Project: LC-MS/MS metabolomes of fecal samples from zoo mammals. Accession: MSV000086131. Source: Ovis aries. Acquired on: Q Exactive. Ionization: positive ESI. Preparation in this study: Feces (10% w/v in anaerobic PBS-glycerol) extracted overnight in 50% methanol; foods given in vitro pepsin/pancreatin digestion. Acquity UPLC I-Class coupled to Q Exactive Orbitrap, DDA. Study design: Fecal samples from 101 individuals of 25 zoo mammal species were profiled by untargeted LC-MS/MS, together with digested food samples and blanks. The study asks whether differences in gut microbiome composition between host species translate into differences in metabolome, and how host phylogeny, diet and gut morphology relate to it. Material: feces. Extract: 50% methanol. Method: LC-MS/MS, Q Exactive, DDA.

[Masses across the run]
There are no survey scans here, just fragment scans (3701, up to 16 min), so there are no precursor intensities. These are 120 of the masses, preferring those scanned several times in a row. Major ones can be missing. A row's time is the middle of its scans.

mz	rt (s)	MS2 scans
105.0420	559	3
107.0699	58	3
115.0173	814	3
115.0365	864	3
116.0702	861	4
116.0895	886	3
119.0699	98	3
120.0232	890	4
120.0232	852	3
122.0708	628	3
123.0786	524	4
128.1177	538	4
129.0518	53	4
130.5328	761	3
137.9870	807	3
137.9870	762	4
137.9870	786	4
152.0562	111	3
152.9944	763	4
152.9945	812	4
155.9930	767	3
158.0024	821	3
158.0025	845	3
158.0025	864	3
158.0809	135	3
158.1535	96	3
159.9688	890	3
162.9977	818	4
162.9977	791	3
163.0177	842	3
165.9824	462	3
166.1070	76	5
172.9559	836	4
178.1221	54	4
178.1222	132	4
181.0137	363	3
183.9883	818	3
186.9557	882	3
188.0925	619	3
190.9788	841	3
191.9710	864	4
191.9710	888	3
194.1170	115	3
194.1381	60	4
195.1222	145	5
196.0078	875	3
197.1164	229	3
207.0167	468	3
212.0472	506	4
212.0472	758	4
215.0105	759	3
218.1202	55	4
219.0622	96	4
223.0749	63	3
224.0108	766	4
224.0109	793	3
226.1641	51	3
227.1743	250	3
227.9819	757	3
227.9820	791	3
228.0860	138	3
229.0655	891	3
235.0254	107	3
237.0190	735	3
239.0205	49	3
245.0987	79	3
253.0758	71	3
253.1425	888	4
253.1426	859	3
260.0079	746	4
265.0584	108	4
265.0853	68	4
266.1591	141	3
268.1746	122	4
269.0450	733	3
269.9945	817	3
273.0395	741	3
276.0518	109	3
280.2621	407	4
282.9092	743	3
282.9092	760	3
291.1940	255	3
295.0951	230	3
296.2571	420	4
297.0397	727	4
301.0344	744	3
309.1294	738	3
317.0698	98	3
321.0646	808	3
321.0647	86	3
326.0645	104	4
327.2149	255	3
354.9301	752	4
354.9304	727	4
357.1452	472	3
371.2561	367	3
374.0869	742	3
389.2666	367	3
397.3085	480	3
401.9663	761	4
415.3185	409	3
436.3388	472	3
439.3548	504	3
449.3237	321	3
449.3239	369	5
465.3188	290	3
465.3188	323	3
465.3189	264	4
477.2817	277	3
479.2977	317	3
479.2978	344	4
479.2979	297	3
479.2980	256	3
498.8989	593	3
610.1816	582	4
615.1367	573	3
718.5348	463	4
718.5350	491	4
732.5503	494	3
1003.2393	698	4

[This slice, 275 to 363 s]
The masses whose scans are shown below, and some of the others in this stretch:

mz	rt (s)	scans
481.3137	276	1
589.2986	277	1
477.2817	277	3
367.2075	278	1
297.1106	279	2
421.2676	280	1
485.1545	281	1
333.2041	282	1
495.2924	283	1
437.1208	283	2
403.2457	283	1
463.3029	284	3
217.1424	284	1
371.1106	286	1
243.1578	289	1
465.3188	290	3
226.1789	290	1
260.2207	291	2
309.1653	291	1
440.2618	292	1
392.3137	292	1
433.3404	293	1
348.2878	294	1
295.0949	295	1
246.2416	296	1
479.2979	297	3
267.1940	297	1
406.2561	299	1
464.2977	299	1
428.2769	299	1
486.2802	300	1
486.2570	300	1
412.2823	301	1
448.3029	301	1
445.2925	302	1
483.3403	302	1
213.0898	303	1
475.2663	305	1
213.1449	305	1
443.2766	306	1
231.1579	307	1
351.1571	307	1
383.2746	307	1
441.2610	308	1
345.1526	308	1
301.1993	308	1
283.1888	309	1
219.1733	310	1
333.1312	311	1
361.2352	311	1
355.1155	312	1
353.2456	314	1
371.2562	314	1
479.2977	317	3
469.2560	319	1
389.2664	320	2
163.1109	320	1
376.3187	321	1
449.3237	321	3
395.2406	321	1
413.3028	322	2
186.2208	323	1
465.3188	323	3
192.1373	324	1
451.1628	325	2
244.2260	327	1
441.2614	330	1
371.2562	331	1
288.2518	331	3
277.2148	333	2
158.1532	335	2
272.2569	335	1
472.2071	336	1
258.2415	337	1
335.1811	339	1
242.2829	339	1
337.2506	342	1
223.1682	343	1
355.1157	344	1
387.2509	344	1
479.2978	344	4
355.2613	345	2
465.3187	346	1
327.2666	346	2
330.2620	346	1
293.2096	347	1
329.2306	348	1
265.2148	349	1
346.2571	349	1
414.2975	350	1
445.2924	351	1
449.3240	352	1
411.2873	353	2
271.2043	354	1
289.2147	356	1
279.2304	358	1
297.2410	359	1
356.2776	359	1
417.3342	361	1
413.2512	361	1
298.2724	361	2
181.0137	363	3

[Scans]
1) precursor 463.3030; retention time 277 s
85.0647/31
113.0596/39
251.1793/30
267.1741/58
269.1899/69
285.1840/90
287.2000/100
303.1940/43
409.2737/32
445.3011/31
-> The ion is C27H43O6+.

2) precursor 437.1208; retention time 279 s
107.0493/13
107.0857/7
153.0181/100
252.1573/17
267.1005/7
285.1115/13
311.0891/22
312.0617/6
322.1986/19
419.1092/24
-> Likely formula C24H20O8 ([M+H]+, ion C24H21O8+). A better scan would help confirm this.

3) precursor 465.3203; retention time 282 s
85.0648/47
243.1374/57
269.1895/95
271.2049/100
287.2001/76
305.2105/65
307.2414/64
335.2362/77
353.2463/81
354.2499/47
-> Likely formula C27H44O6 ([M+H]+, ion C27H45O6+). Class: Steroids and steroid derivatives. A better scan would help confirm this.

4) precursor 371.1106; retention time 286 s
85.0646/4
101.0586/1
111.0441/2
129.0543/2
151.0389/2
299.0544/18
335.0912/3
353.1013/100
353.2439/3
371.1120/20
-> The ion is C20H19O7+.

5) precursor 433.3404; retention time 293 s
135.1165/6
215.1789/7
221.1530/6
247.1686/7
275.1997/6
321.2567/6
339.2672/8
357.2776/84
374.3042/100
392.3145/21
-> The ion is C26H45N2O3+. This ion alone may not settle the call.

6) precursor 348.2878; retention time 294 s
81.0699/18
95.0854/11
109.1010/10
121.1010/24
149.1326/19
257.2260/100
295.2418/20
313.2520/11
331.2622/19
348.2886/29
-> The ion is C22H38NO2+.

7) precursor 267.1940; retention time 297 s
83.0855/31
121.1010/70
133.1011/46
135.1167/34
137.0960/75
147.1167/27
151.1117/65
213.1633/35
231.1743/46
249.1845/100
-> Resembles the [M+H-2H2O]+ spectrum of FA 18:2;O3 (m/z 293.2111); the precursor differs by -C2H2. 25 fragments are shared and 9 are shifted. That gives C16H27O3+. The scaffold is a hypothesis.

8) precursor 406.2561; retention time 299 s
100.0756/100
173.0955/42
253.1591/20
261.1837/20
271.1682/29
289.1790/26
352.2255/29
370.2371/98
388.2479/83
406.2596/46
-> The ion is C23H36NO5+.

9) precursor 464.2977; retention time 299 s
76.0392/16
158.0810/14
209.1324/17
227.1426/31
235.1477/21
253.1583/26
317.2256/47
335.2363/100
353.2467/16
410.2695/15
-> Likely formula C26H41NO6 ([M+H]+, ion C26H42NO6+). Class: Steroids and steroid derivatives.
Chance of each structure for C26H41NO6 [M+H]+:
- 7-oxo-glycodeoxycholate, CC(CCC(=O)NCC(=O)O)C1CCC2C3C(=O)CC4CC(O)CCC4(C)C3CC(O)C12C: 50%
- other: 50%

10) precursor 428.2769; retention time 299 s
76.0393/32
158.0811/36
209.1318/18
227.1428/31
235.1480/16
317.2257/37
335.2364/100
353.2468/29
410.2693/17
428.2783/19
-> Elutes with scan 9, and together they fit one molecule, C26H41NO6, as [M+H]+ there and [M+H-2H2O]+ here. The ion is then C26H38NO4+.

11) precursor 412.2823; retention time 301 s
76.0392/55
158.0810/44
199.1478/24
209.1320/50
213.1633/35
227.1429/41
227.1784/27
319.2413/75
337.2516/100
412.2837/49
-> The ion is C26H38NO3+. Class: Steroids and steroid derivatives.

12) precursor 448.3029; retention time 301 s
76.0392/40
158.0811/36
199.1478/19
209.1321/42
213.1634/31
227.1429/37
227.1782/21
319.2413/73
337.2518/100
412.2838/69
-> [M+H-H2O]+, C26H43NO6, CC(CCC(=O)NCC(=O)O)C1CCC2C3C(O)CC4CC(O)CCC4(C)C3CC(O)C12C, glycocholic acid [level 2]

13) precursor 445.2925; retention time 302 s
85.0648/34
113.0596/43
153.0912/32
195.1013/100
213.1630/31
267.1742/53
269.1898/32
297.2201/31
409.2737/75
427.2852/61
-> The ion is C27H41O5+. Class: Steroids and steroid derivatives.

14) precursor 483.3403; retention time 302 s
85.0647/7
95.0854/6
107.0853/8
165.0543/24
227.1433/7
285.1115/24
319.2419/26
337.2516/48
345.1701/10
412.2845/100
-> [M+NH4]+ of C26H43NO6: glycocholic acid, CC(CCC(=O)NCC(=O)O)C1CCC2C3C(O)CC4CC(O)CCC4(C)C3CC(O)C12C, or an isomer much like it.
Chance of each structure for C26H43NO6 [M+NH4]+:
- glycocholic acid, CC(CCC(=O)NCC(=O)O)C1CCC2C3C(O)CC4CC(O)CCC4(C)C3CC(O)C12C: 46%
- glycohyocholic acid, CC(CCC(=O)NCC(=O)O)C1CCC2C3C(O)C(O)C4CC(O)CCC4(C)C3CCC12C: 5%
- CC(CCC(=O)NCC(=O)O)C1CCC2C3CC(O)C4C(O)CCCC4(C)C3CC(O)C12C: 5%
- CC(CCC(=O)NCC(=O)O)C1CCC2C3CC(O)C4CC(O)CCC4(C)C3CC(O)C12C: 4%
- other: 40%

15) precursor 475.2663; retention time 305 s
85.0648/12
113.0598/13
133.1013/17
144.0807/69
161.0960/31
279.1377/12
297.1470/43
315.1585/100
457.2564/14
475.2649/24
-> The ion is C27H39O7+.

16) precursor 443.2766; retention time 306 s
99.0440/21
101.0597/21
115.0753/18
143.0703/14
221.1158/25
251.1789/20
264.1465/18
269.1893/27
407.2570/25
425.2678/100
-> The ion is C27H39O5+.

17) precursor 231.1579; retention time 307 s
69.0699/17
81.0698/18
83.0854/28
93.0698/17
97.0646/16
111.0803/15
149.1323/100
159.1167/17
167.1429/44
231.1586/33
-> Likely formula C12H22O4 ([M+H]+, ion C12H23O4+). Class: Fatty Acyls.
Chance of each structure for C12H22O4 [M+H]+:
- Dodecanedioic acid, O=C(O)CCCCCCCCCCC(=O)O: 39%
- other: 61%

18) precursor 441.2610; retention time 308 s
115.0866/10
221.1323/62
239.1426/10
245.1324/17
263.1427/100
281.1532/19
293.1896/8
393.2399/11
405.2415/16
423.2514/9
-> The ion is C27H37O5+.

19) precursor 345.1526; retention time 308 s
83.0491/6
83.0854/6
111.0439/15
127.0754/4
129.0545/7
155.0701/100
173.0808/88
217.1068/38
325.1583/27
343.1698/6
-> The ion is C16H25O8+.

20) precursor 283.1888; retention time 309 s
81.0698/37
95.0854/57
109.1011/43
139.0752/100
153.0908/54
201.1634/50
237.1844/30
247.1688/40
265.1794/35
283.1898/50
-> The ion is C16H27O4+.

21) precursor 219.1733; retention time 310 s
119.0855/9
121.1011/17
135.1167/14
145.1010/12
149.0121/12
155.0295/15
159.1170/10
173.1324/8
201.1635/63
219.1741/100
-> The ion is C15H23O+.

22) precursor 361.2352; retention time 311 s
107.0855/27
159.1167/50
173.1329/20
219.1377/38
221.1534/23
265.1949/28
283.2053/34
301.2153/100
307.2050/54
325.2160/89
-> The ion is C22H33O4+.

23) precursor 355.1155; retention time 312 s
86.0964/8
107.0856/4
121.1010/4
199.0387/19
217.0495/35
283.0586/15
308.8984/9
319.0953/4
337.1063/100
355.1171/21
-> Likely formula C20H18O6 ([M+H]+, ion C20H19O6+).

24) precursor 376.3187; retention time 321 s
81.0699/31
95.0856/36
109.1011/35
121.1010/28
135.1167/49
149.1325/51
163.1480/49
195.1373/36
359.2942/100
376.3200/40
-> The ion is C24H42NO2+.

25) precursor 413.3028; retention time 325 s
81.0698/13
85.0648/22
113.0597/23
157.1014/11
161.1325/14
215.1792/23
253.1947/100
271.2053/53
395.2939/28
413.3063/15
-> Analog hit: diosgenin | CC1CCC2(OC1)OC1CC3C4CC=C5CC(O)CCC5(C)C4CCC3(C)C1C2C | [M+H-H2O]+ | delta +15.9949 | +O. 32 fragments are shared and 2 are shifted. Ion formula C27H41O3+. The link is tentative.

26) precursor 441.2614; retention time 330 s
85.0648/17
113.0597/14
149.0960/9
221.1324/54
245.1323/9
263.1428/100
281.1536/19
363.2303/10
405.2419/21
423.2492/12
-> The ion is C27H37O5+.

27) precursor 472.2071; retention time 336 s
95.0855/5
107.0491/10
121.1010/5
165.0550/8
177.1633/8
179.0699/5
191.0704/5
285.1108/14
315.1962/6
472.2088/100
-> By mass alone: 121.1010 C9H13+, 107.0491 C7H7O+, 95.0855 C7H11+. No formula scored well. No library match.

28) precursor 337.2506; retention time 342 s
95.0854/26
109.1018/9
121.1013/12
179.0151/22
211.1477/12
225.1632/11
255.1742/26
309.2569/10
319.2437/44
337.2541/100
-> Neutral losses: CO to 309.2569. Ion formula probably C24H33O+.

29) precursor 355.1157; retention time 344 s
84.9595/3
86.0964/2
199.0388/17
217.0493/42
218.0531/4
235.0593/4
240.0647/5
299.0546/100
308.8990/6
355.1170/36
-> Likely formula C20H18O6 ([M+H]+, ion C20H19O6+).

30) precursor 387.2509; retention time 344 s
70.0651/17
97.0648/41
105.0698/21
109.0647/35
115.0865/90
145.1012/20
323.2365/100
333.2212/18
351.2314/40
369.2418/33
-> Neutral losses: H2O to 369.2418, 2 H2O to 351.2314, 3 H2O to 333.2212, CH2O2 + H2O to 323.2365. By mass alone: 145.1012 C11H13+, 115.0865 C5H11N2O+, 109.0647 C7H9O+, 105.0698 C8H9+, 97.0648 C6H9O+. No formula scored well. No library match.

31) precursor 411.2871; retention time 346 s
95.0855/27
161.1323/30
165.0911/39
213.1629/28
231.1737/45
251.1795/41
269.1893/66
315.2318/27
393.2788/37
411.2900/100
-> Ion formula probably C27H39O3+.

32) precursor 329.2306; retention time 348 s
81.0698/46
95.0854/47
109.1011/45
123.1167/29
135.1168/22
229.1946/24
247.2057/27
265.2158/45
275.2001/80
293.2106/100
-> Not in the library, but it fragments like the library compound (O=C(O)CCCCCCCCCCC(=O)CCCCC(=O)O) offset by +14.0157 = +CH2. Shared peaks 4, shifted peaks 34. Formula C18H32O5, [M+H]+. Suggests one more CH2 (methylated form or homolog). Treat the relationship as a lead only.

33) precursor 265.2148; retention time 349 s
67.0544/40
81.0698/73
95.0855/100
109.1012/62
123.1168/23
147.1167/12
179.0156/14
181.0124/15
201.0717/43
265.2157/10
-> The ion is C17H29O2+. Class: Fatty Acyls.

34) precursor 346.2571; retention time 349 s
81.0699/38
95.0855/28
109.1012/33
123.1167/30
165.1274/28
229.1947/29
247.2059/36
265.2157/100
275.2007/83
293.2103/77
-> Elutes with scan 32, and together they fit one molecule, C18H32O5, as [M+H]+ there and [M+NH4]+ here. The ion is then C18H36NO5+.

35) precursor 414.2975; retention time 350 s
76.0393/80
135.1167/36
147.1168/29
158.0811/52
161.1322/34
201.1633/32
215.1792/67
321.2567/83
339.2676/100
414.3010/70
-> Level 2: Glycoursodeoxycholic acid | C26H43NO5 | [M+H-2H2O]+ | C(NC(=O)CCC(C)C1CCC2C3C(O)CC4CC(O)CCC4(C)C3CCC12C)C(=O)O The isomer glycodeoxycholic acid (CC(CCC(=O)NCC(=O)O)C1CCC2C3CCC4CC(O)CCC4(C)C3CC(O)C12C) fits about as well. Compound class: Lipids and lipid-like molecules > Steroids and steroid derivatives.

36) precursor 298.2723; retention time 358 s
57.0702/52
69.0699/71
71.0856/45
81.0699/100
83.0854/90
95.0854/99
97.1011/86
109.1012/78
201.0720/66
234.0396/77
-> The ion is C18H36NO2+.

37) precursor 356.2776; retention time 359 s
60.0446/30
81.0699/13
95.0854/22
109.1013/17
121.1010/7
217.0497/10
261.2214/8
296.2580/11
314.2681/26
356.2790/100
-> Neutral losses: C2H2O to 314.2681, C2H4O2 to 296.2580. Likely formula C20H37NO4 ([M+H]+, ion C20H38NO4+).

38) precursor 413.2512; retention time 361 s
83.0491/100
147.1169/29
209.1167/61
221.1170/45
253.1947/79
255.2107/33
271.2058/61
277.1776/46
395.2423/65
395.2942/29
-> Neutral losses: H2O to 395.2423. The ion is C22H37O7+. A better scan would help confirm this.

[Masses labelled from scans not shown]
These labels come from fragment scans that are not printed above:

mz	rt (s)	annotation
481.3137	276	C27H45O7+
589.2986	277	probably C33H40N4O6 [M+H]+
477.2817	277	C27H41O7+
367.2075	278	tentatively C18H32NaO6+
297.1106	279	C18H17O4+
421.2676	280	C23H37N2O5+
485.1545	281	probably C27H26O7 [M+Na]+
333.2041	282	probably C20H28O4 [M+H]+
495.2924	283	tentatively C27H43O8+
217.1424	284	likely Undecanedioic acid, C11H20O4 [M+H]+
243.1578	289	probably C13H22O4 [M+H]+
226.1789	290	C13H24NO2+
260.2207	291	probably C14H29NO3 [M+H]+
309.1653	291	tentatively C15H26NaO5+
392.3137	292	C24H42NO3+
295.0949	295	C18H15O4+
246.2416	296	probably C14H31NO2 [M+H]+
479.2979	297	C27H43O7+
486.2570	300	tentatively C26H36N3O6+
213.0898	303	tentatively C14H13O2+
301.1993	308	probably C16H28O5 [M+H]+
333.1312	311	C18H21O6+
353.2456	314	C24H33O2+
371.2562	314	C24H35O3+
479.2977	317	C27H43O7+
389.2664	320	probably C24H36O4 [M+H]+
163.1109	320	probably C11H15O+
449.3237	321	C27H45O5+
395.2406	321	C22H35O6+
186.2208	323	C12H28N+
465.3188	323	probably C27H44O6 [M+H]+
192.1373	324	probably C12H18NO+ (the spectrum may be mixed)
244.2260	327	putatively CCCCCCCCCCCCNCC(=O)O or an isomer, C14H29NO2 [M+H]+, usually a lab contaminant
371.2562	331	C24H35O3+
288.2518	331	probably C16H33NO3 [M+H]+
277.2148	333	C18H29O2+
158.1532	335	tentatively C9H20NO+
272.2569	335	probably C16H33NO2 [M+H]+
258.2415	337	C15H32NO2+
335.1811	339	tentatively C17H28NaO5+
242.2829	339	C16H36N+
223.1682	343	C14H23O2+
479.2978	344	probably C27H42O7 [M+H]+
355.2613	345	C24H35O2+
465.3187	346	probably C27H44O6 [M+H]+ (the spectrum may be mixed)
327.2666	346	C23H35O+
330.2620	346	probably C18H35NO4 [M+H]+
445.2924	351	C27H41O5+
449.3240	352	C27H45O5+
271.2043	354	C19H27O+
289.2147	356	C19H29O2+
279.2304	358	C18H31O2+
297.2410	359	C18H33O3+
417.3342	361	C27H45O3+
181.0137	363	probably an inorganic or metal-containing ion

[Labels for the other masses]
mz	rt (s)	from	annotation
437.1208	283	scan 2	probably C24H20O8 [M+H]+
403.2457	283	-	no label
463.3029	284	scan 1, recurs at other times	C27H43O6+ (perhaps background, or a peak's tail)
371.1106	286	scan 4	C20H19O7+
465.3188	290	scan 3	probably C27H44O6 [M+H]+
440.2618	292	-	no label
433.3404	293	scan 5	probably C26H45N2O3+
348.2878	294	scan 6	C22H38NO2+
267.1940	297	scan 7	C16H27O3+
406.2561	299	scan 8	C23H36NO5+
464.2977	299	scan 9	probably C26H41NO6 [M+H]+
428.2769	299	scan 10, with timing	probably [M+H-2H2O]+ of the molecule that gives 464.2977 (C26H41NO6)
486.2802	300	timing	probably [M+Na]+ of the molecule that gives 464.2977 (C26H41NO6)
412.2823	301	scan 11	C26H38NO3+
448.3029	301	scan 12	putatively glycocholic acid, C26H43NO6 [M+H-H2O]+
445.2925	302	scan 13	C27H41O5+
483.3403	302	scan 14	glycocholic acid or an isomer, C26H43NO6 [M+NH4]+
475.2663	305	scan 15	C27H39O7+
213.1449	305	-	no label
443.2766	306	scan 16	C27H39O5+
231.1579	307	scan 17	probably C12H22O4 [M+H]+
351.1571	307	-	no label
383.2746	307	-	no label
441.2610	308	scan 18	C27H37O5+
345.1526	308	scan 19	C16H25O8+
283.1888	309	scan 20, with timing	probably [M+H-H2O]+ of the molecule that gives 301.1993 (C16H28O5)
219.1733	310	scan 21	C15H23O+
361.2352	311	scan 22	C22H33O4+
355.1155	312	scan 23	probably C20H18O6 [M+H]+
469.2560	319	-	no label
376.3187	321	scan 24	C24H42NO2+
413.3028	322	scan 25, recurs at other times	C27H41O3+ (perhaps background, or a peak's tail)
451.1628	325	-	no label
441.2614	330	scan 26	C27H37O5+
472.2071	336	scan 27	no label
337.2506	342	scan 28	tentatively C24H33O+
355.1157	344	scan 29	probably C20H18O6 [M+H]+
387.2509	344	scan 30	no label
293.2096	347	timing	probably [M+H-2H2O]+ of the molecule that gives 329.2306 (C18H32O5)
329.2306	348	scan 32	probably C18H32O5 [M+H]+
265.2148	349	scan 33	C17H29O2+
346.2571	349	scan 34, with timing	probably [M+NH4]+ of the molecule that gives 329.2306 (C18H32O5)
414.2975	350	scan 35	putatively Glycoursodeoxycholic acid or an isomer, C26H43NO5 [M+H-2H2O]+
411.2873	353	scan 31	tentatively C27H39O3+
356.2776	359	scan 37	probably C20H37NO4 [M+H]+
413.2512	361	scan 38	probably C22H37O7+
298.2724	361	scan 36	C18H36NO2+

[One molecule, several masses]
- At 299 s, 3 masses probably come from one molecule, C26H41NO6: 464.2977 [M+H]+, 486.2802 [M+Na]+ and 428.2769 [M+H-2H2O]+.
- At 308 s, 2 masses probably come from one molecule, C16H28O5: 301.1993 [M+H]+ and 283.1888 [M+H-H2O]+.
- At 348 s, 3 masses probably come from one molecule, C18H32O5: 329.2306 [M+H]+, 346.2571 [M+NH4]+ and 293.2096 [M+H-2H2O]+.